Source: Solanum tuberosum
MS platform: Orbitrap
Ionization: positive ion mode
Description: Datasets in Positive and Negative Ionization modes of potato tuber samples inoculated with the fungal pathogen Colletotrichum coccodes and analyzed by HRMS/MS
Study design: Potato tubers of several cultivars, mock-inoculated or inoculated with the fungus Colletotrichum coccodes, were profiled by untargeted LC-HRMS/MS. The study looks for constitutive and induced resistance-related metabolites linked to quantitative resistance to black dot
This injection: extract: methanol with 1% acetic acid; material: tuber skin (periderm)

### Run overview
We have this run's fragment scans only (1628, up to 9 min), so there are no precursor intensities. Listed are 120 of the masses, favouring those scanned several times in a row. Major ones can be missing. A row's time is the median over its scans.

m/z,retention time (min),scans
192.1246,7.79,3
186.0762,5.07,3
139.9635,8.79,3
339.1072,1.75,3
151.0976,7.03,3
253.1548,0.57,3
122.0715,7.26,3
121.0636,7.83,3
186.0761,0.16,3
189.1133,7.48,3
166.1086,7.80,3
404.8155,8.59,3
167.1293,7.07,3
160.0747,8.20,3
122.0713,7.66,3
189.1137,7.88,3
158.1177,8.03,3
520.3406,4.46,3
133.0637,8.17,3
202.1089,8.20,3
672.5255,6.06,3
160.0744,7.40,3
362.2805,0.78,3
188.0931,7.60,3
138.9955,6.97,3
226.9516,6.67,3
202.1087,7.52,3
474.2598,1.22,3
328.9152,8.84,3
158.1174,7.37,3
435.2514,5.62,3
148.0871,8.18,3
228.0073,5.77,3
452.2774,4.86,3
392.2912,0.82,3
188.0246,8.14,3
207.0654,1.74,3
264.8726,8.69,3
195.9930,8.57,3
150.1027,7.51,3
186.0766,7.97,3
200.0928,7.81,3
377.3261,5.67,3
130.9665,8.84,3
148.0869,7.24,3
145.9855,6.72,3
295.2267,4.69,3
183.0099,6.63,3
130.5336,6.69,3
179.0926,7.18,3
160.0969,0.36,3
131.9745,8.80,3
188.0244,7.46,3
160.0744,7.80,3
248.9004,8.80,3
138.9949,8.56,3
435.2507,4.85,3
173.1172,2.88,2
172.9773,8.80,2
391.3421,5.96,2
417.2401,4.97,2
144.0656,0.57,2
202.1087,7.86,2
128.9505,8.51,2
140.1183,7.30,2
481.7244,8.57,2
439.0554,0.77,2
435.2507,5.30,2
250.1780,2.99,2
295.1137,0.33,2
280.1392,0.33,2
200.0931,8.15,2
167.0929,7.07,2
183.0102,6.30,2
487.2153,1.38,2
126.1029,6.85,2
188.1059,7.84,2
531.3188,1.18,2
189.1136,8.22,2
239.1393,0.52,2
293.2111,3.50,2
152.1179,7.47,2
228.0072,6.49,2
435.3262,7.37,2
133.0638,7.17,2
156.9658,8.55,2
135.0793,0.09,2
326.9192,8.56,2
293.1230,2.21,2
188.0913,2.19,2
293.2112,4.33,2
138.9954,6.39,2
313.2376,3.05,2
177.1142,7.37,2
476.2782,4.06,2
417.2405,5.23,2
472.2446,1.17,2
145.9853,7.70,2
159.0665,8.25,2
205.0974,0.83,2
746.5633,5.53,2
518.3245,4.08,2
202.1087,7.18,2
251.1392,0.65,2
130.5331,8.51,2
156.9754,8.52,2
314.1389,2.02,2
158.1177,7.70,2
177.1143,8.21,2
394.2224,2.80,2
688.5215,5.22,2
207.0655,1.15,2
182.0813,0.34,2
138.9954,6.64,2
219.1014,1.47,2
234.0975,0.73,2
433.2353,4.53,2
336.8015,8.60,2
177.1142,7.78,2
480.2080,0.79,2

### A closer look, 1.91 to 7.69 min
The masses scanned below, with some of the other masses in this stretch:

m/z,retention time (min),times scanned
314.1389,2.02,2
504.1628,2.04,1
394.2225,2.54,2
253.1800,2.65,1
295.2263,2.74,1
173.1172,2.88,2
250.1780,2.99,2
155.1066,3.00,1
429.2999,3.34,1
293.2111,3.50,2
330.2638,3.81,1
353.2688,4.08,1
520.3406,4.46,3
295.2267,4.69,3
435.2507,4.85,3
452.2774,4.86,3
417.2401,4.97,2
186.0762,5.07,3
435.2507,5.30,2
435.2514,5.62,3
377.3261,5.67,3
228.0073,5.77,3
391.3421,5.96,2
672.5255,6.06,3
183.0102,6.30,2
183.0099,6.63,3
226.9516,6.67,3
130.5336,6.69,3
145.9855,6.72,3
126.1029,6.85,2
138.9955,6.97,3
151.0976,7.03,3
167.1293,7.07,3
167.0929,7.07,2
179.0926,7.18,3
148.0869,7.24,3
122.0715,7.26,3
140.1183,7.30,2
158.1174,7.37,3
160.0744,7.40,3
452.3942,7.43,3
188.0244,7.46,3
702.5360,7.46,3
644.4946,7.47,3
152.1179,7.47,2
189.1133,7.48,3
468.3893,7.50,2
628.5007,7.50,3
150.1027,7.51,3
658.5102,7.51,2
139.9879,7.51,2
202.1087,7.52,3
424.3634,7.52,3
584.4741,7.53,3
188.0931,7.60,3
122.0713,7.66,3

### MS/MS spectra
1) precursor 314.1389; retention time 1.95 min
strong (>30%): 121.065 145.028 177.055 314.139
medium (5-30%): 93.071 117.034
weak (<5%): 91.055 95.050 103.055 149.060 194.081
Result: C18H19NO4, seen as [M+H]+. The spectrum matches feruloyltyramine, COc1cc(C=CC(=O)NCCc2ccc(O)cc2)ccc1O (MSI level 2).
Assigned peaks: 91.055: C7H7+ benzyl/tropylium; 93.071: C7H9+; 103.055: C8H7+; 117.034: C8H5O+; 121.065: C8H9O+; 145.028: C9H5O2+; 149.060: C9H9O2+; 177.055: C10H9O3+ feruloyl acylium; 194.081: C10H12NO3+; 314.139: C18H20NO4+ precursor

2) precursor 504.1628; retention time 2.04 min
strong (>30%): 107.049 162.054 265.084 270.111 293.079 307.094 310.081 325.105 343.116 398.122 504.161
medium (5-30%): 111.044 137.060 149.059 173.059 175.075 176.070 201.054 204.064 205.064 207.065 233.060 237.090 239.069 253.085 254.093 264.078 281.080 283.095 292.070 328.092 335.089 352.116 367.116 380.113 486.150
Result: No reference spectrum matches. Formula candidates: C24H30N3O5S2+ 0.12.

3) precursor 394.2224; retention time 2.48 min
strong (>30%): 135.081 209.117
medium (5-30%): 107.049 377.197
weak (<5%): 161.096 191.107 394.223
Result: The ion is C21H32NO6+. Estimated probability 1.00.
Assigned peaks: 107.049: C7H7O+; 135.081: C9H11O+; 209.117: C12H17O3+; 377.197: C21H29O6+; 394.223: C21H32NO6+ precursor

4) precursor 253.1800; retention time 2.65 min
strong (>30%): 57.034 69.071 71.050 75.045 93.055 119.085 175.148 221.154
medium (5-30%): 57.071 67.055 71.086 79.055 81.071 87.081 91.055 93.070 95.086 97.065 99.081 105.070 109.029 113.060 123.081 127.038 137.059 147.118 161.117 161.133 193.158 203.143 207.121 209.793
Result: The ion is C15H25O3+. Estimated probability 0.99.
Assigned peaks: 57.034: C3H5O+; 57.071: C4H9+; 67.055: C5H7+; 69.071: C5H9+; 71.050: C4H7O+; 71.086: C5H11+; 75.045: C3H7O2+; 79.055: C6H7+; 81.071: C6H9+; 87.081: C5H11O+; 91.055: C7H7+; 93.055: C3H9O3+; 93.070: C7H9+; 95.086: C7H11+; 97.065: C6H9O+; 99.081: C6H11O+; 105.070: C8H9+; 109.029: C6H5O2+; 113.060: C6H9O2+; 119.085: C9H11+; 123.081: C8H11O+; 127.038: C6H7O3+; 137.059: C8H9O2+; 147.118: C11H15+; 161.117: C8H17O3+; 161.133: C12H17+; 175.148: C13H19+; 193.158: C13H21O+; 203.143: C14H19O+; 221.154: C14H21O2+

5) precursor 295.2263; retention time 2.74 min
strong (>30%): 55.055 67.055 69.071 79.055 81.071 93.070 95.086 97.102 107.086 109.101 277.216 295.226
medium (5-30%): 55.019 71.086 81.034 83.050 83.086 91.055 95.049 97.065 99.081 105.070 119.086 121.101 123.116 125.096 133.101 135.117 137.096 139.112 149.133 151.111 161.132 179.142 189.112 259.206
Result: The ion is C18H31O3+. Estimated probability 1.00.
Assigned peaks: 55.019: C3H3O+; 55.055: C4H7+; 67.055: C5H7+; 69.071: C5H9+; 71.086: C5H11+; 79.055: C6H7+; 81.034: C5H5O+; 81.071: C6H9+; 83.050: C5H7O+; 83.086: C6H11+; 91.055: C7H7+; 93.070: C7H9+; 95.049: C6H7O+; 95.086: C7H11+; 97.065: C6H9O+; 97.102: C7H13+; 99.081: C6H11O+; 105.070: C8H9+; 107.086: C8H11+; 109.101: C8H13+; 119.086: C9H11+; 121.101: C9H13+; 123.116: C9H15+; 125.096: C8H13O+; 133.101: C10H13+; 135.117: C10H15+; 137.096: C9H13O+; 139.112: C9H15O+; 149.133: C11H17+; 151.111: C10H15O+; 161.132: C12H17+; 259.206: C18H27O+; 277.216: C18H29O2+; 295.226: C18H31O3+ precursor

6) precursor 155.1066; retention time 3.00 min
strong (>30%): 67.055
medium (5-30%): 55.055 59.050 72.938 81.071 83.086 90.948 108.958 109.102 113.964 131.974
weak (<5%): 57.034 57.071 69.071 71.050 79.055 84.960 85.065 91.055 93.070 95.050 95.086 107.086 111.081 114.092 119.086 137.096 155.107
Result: The ion is C9H15O2+. Estimated probability 1.00.
Assigned peaks: 55.055: C4H7+; 59.050: C3H7O+; 67.055: C5H7+; 81.071: C6H9+; 83.086: C6H11+; 109.102: C8H13+; 155.107: C9H15O2+ precursor

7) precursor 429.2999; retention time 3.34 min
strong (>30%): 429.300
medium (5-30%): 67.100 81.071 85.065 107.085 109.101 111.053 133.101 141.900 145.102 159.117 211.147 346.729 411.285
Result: The ion is C27H41O4+. Estimated probability 0.99.
Assigned peaks: 81.071: C6H9+; 85.065: C5H9O+; 107.085: C8H11+; 109.101: C8H13+; 133.101: C10H13+; 145.102: C11H13+; 159.117: C12H15+; 429.300: C27H41O4+ precursor

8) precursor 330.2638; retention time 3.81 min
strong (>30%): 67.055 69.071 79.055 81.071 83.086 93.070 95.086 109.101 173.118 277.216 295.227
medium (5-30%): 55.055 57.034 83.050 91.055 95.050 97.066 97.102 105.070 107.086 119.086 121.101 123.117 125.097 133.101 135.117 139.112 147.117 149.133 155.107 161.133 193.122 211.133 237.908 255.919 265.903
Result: Likely formula C18H32O4 ([M+NH4]+, ion C18H36NO4+). Estimated probability 0.97.
Assigned peaks: 55.055: C4H7+; 57.034: C3H5O+; 67.055: C5H7+; 69.071: C5H9+; 79.055: C6H7+; 81.071: C6H9+; 83.050: C5H7O+; 83.086: C6H11+; 91.055: C7H7+; 93.070: C7H9+; 95.050: C6H7O+; 95.086: C7H11+; 97.066: C6H9O+; 97.102: C7H13+; 105.070: C8H9+; 107.086: C8H11+; 109.101: C8H13+; 119.086: C9H11+; 121.101: C9H13+; 123.117: C9H15+; 125.097: C8H13O+; 133.101: C10H13+; 135.117: C10H15+; 139.112: C9H15O+; 147.117: C11H15+; 149.133: C11H17+; 155.107: C9H15O2+; 161.133: C12H17+; 173.118: C9H17O3+; 277.216: C18H29O2+; 295.227: C18H31O3+

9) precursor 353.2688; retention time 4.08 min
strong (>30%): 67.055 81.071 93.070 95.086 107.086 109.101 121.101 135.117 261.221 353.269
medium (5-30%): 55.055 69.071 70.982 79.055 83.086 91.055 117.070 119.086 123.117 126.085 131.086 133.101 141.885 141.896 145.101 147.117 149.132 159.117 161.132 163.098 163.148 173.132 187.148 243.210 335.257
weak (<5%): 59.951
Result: The ion is C21H37O4+. Estimated probability 1.00.
Assigned peaks: 55.055: C4H7+; 67.055: C5H7+; 69.071: C5H9+; 79.055: C6H7+; 81.071: C6H9+; 83.086: C6H11+; 91.055: C7H7+; 93.070: C7H9+; 95.086: C7H11+; 107.086: C8H11+; 109.101: C8H13+; 117.070: C9H9+; 119.086: C9H11+; 121.101: C9H13+; 123.117: C9H15+; 131.086: C10H11+; 133.101: C10H13+; 135.117: C10H15+; 145.101: C11H13+; 147.117: C11H15+; 149.132: C11H17+; 159.117: C12H15+; 161.132: C12H17+; 163.098: C7H15O4+; 163.148: C12H19+; 173.132: C13H17+; 187.148: C14H19+; 243.210: C18H27+; 261.221: C18H29O+; 353.269: C21H37O4+ precursor

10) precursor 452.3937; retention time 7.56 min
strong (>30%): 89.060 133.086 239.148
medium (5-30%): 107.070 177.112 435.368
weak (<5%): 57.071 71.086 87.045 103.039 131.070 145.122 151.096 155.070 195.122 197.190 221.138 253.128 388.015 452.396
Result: Likely CCCCCCCCCCCCCCOCCOCCOCCOCCOCCO or a close isomer (C24H50O6, [M+NH4]+). Estimated probability 0.75.
Assigned peaks: 87.045: C4H7O2+; 107.070: C4H11O3+; 151.096: C6H15O4+; 239.148: C10H23O6+; 435.368: C24H51O6+; 452.396: C24H54NO6+ precursor

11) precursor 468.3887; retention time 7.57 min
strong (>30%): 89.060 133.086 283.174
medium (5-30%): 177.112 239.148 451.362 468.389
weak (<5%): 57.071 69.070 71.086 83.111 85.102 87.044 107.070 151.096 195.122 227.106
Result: Likely formula C24H50O7 ([M+NH4]+, ion C24H54NO7+). Estimated probability 0.84. Class: Organooxygen compounds.
Assigned peaks: 239.148: C10H23O6+; 451.362: C24H51O7+; 468.389: C24H54NO7+ precursor
Possible structures for C24H50O7 [M+NH4]+ (probability): Hexaethylene glycol monododecyl ether, CCCCCCCCCCCCOCCOCCOCCOCCOCCOCCO 0.38; CCCCCCCCCCC(C)OCCOCCOCCOCCOCCOCCO (in silico) 0.05; none of these 0.57

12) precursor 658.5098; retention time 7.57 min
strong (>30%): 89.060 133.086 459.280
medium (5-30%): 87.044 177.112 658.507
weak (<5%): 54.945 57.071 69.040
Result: Likely formula C33H68O11 ([M+NH4]+, ion C33H72NO11+). Estimated probability 0.78. Class: Organooxygen compounds.
Assigned peaks: 87.044: C4H7O2+; 89.060: C4H9O2+; 133.086: C6H13O3+; 177.112: C8H17O4+; 459.280: C20H43O11+; 658.507: C33H72NO11+ precursor
Possible structures for C33H68O11 [M+NH4]+ (probability): C13-Alcohol-10-ethoxylate, CCCCCCCCCCCCCOCCOCCOCCOCCOCCOCCOCCOCCOCCOCCO 0.23; CCCCCCCCCCCC(C)OCCOCCOCCOCCOCCOCCOCCOCCOCCOCCO 0.20; CC(C)CCCCCCCCCCOCCOCCOCCOCCOCCOCCOCCOCCOCCOCCO 0.05; none of these 0.52

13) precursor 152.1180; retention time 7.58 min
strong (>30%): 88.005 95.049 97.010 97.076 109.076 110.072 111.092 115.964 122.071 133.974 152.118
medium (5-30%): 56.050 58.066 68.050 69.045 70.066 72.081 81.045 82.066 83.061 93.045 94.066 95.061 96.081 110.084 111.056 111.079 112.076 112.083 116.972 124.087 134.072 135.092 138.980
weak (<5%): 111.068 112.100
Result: Ion formula probably C8H14N3+. This spectrum alone may not be enough to confirm it. Estimated probability 0.59.
Assigned peaks: 56.050: C3H6N+; 58.066: C3H8N+; 68.050: C4H6N+; 69.045: C3H5N2+; 70.066: C4H8N+; 72.081: C4H10N+; 81.045: C4H5N2+; 82.066: C5H8N+; 83.061: C4H7N2+; 93.045: C5H5N2+; 94.066: C6H8N+; 95.061: C5H7N2+; 96.081: C6H10N+; 97.076: C5H9N2+; 109.076: C6H9N2+; 110.072: C5H8N3+; 111.092: C6H11N2+; 122.071: C6H8N3+; 124.087: C6H10N3+; 135.092: C8H11N2+; 152.118: C8H14N3+ precursor

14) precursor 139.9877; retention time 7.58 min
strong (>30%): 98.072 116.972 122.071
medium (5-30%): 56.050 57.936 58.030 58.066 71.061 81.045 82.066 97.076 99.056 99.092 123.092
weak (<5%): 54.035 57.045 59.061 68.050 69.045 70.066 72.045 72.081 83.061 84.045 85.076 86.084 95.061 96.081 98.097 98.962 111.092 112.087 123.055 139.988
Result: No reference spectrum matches. Formula: undetermined.

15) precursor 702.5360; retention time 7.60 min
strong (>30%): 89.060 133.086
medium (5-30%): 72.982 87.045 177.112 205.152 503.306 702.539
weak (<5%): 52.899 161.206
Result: Likely formula C35H72O12 ([M+NH4]+, ion C35H76NO12+). Estimated probability 0.86.
Assigned peaks: 87.045: C4H7O2+; 89.060: C4H9O2+; 133.086: C6H13O3+; 177.112: C8H17O4+; 503.306: C22H47O12+; 702.539: C35H76NO12+ precursor
Possible structures for C35H72O12 [M+NH4]+ (probability): CCCCCCCCCCCCCOCCOCCOCCOCCOCCOCCOCCOCCOCCOCCOCCO 0.46; CC(C)CCCCCCCCCCOCCOCCOCCOCCOCCOCCOCCOCCOCCOCCOCCO 0.04; none of these 0.50

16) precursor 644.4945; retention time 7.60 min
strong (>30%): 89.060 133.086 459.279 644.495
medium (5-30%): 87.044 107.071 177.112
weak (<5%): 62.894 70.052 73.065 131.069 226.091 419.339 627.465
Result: Likely formula C32H66O11 ([M+NH4]+, ion C32H70NO11+). Estimated probability 0.89.
Assigned peaks: 87.044: C4H7O2+; 89.060: C4H9O2+; 107.071: C4H11O3+; 133.086: C6H13O3+; 177.112: C8H17O4+; 459.279: C20H43O11+; 644.495: C32H70NO11+ precursor
Possible structures for C32H66O11 [M+NH4]+ (probability): CCCCCCCCCCCCOCCOCCOCCOCCOCCOCCOCCOCCOCCOCCO 0.37; CC(C)CC(C)CC(CC(C)C)OCCOCCOCCOCCOCCOCCOCCOCCOCCOCCO 0.06; CCCCCCCCCCC(C)OCCOCCOCCOCCOCCOCCOCCOCCOCCOCCO (in silico) 0.04; none of these 0.53

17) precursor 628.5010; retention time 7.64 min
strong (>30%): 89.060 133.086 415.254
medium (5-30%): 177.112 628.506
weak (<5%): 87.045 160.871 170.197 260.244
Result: [M+NH4]+ of C32H66O10; a weak lead is CCCCCCCCCCCCCCOCCOCCOCCOCCOCCOCCOCCOCCOCCO or something close to it. Estimated probability 0.66. Class: Organooxygen compounds.
Assigned peaks: 87.045: C4H7O2+; 89.060: C4H9O2+; 133.086: C6H13O3+; 177.112: C8H17O4+; 415.254: C18H39O10+; 628.506: C32H70NO10+ precursor

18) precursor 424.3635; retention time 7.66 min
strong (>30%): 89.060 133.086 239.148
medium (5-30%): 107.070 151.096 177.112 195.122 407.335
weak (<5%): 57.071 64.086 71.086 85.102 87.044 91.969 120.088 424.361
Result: Likely Laureth-5, CCCCCCCCCCCCOCCOCCOCCOCCOCCO or a close isomer (C22H46O6, [M+NH4]+). Estimated probability 0.77.
Assigned peaks: 107.070: C4H11O3+; 151.096: C6H15O4+; 424.361: C22H50NO6+ precursor
Possible structures for C22H46O6 [M+NH4]+ (probability): Laureth-5, CCCCCCCCCCCCOCCOCCOCCOCCOCCO 0.49; CCCCCCCCCCC(C)OCCOCCOCCOCCOCCO 0.17; CCCCCCCCCC(CC)OCCOCCOCCOCCOCCO 0.09; CCCCCCCC(CCCC)OCCOCCOCCOCCOCCO 0.04; none of these 0.21

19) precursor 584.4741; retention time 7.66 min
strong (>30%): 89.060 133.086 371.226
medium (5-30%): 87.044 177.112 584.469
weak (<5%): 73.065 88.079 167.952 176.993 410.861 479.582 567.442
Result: [M+NH4]+ of C30H62O9; a weak lead is CCCCCCCCCCCCCCOCCOCCOCCOCCOCCOCCOCCOCCO or something close to it. Estimated probability 0.59.
Assigned peaks: 87.044: C4H7O2+; 89.060: C4H9O2+; 133.086: C6H13O3+; 177.112: C8H17O4+; 584.469: C30H66NO9+ precursor

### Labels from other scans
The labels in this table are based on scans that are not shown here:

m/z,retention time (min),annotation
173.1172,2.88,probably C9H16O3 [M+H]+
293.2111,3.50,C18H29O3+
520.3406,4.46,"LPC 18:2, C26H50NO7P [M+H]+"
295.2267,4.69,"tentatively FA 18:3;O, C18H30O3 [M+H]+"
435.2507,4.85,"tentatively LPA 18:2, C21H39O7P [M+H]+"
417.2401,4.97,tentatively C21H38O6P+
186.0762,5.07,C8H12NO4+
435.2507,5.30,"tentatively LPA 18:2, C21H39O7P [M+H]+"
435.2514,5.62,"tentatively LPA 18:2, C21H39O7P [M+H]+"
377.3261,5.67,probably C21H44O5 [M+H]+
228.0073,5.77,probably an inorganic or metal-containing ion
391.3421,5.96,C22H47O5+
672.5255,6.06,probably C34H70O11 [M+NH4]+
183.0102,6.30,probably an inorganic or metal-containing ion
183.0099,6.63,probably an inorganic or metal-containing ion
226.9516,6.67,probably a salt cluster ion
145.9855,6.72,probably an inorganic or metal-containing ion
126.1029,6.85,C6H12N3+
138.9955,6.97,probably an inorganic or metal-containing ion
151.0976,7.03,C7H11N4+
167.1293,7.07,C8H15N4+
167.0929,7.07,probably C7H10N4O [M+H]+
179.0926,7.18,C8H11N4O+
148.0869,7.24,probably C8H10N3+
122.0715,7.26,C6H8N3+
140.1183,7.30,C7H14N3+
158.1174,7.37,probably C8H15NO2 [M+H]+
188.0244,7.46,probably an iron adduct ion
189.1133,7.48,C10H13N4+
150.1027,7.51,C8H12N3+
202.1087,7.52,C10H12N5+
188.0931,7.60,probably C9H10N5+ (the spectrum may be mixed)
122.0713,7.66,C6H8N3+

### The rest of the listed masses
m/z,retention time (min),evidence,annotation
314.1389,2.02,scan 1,"putatively feruloyltyramine, C18H19NO4 [M+H]+"
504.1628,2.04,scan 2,unlabelled
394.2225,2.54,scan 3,C21H32NO6+
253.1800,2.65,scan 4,C15H25O3+
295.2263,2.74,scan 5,C18H31O3+
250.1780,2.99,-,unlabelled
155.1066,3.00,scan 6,C9H15O2+
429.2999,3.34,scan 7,C27H41O4+
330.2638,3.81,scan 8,probably C18H32O4 [M+NH4]+
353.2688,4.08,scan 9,C21H37O4+
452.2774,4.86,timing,probably [M+NH4]+ of the molecule that gives 435.2507 (tentatively LPA 18:2)
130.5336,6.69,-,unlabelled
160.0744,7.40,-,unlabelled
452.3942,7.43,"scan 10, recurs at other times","likely CCCCCCCCCCCCCCOCCOCCOCCOCCOCCO or an isomer, C24H50O6 [M+NH4]+, usually a lab contaminant (perhaps background, or a peak's tail)"
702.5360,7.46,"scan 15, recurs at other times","probably C35H72O12 [M+NH4]+ (perhaps background, or a peak's tail)"
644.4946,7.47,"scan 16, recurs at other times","probably C32H66O11 [M+NH4]+ (perhaps background, or a peak's tail)"
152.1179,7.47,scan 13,tentatively C8H14N3+
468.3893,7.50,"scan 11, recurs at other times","probably C24H50O7 [M+NH4]+ (perhaps background, or a peak's tail)"
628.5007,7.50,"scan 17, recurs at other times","tentatively CCCCCCCCCCCCCCOCCOCCOCCOCCOCCOCCOCCOCCOCCO or an isomer, C32H66O10 [M+NH4]+, usually a lab contaminant (perhaps background, or a peak's tail)"
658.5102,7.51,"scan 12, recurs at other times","probably C33H68O11 [M+NH4]+ (perhaps background, or a peak's tail)"
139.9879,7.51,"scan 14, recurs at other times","unlabelled (perhaps background, or a peak's tail)"
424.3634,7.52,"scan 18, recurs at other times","likely Laureth-5 or an isomer, C22H46O6 [M+NH4]+, usually a lab contaminant (perhaps background, or a peak's tail)"
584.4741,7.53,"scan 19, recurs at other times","tentatively CCCCCCCCCCCCCCOCCOCCOCCOCCOCCOCCOCCOCCO or an isomer, C30H62O9 [M+NH4]+, usually a lab contaminant (perhaps background, or a peak's tail)"

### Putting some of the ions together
- At 4.85 min, 2 masses probably come from one molecule, tentatively LPA 18:2 (C21H39O7P): 435.2507 [M+H]+ and 452.2774 [M+NH4]+.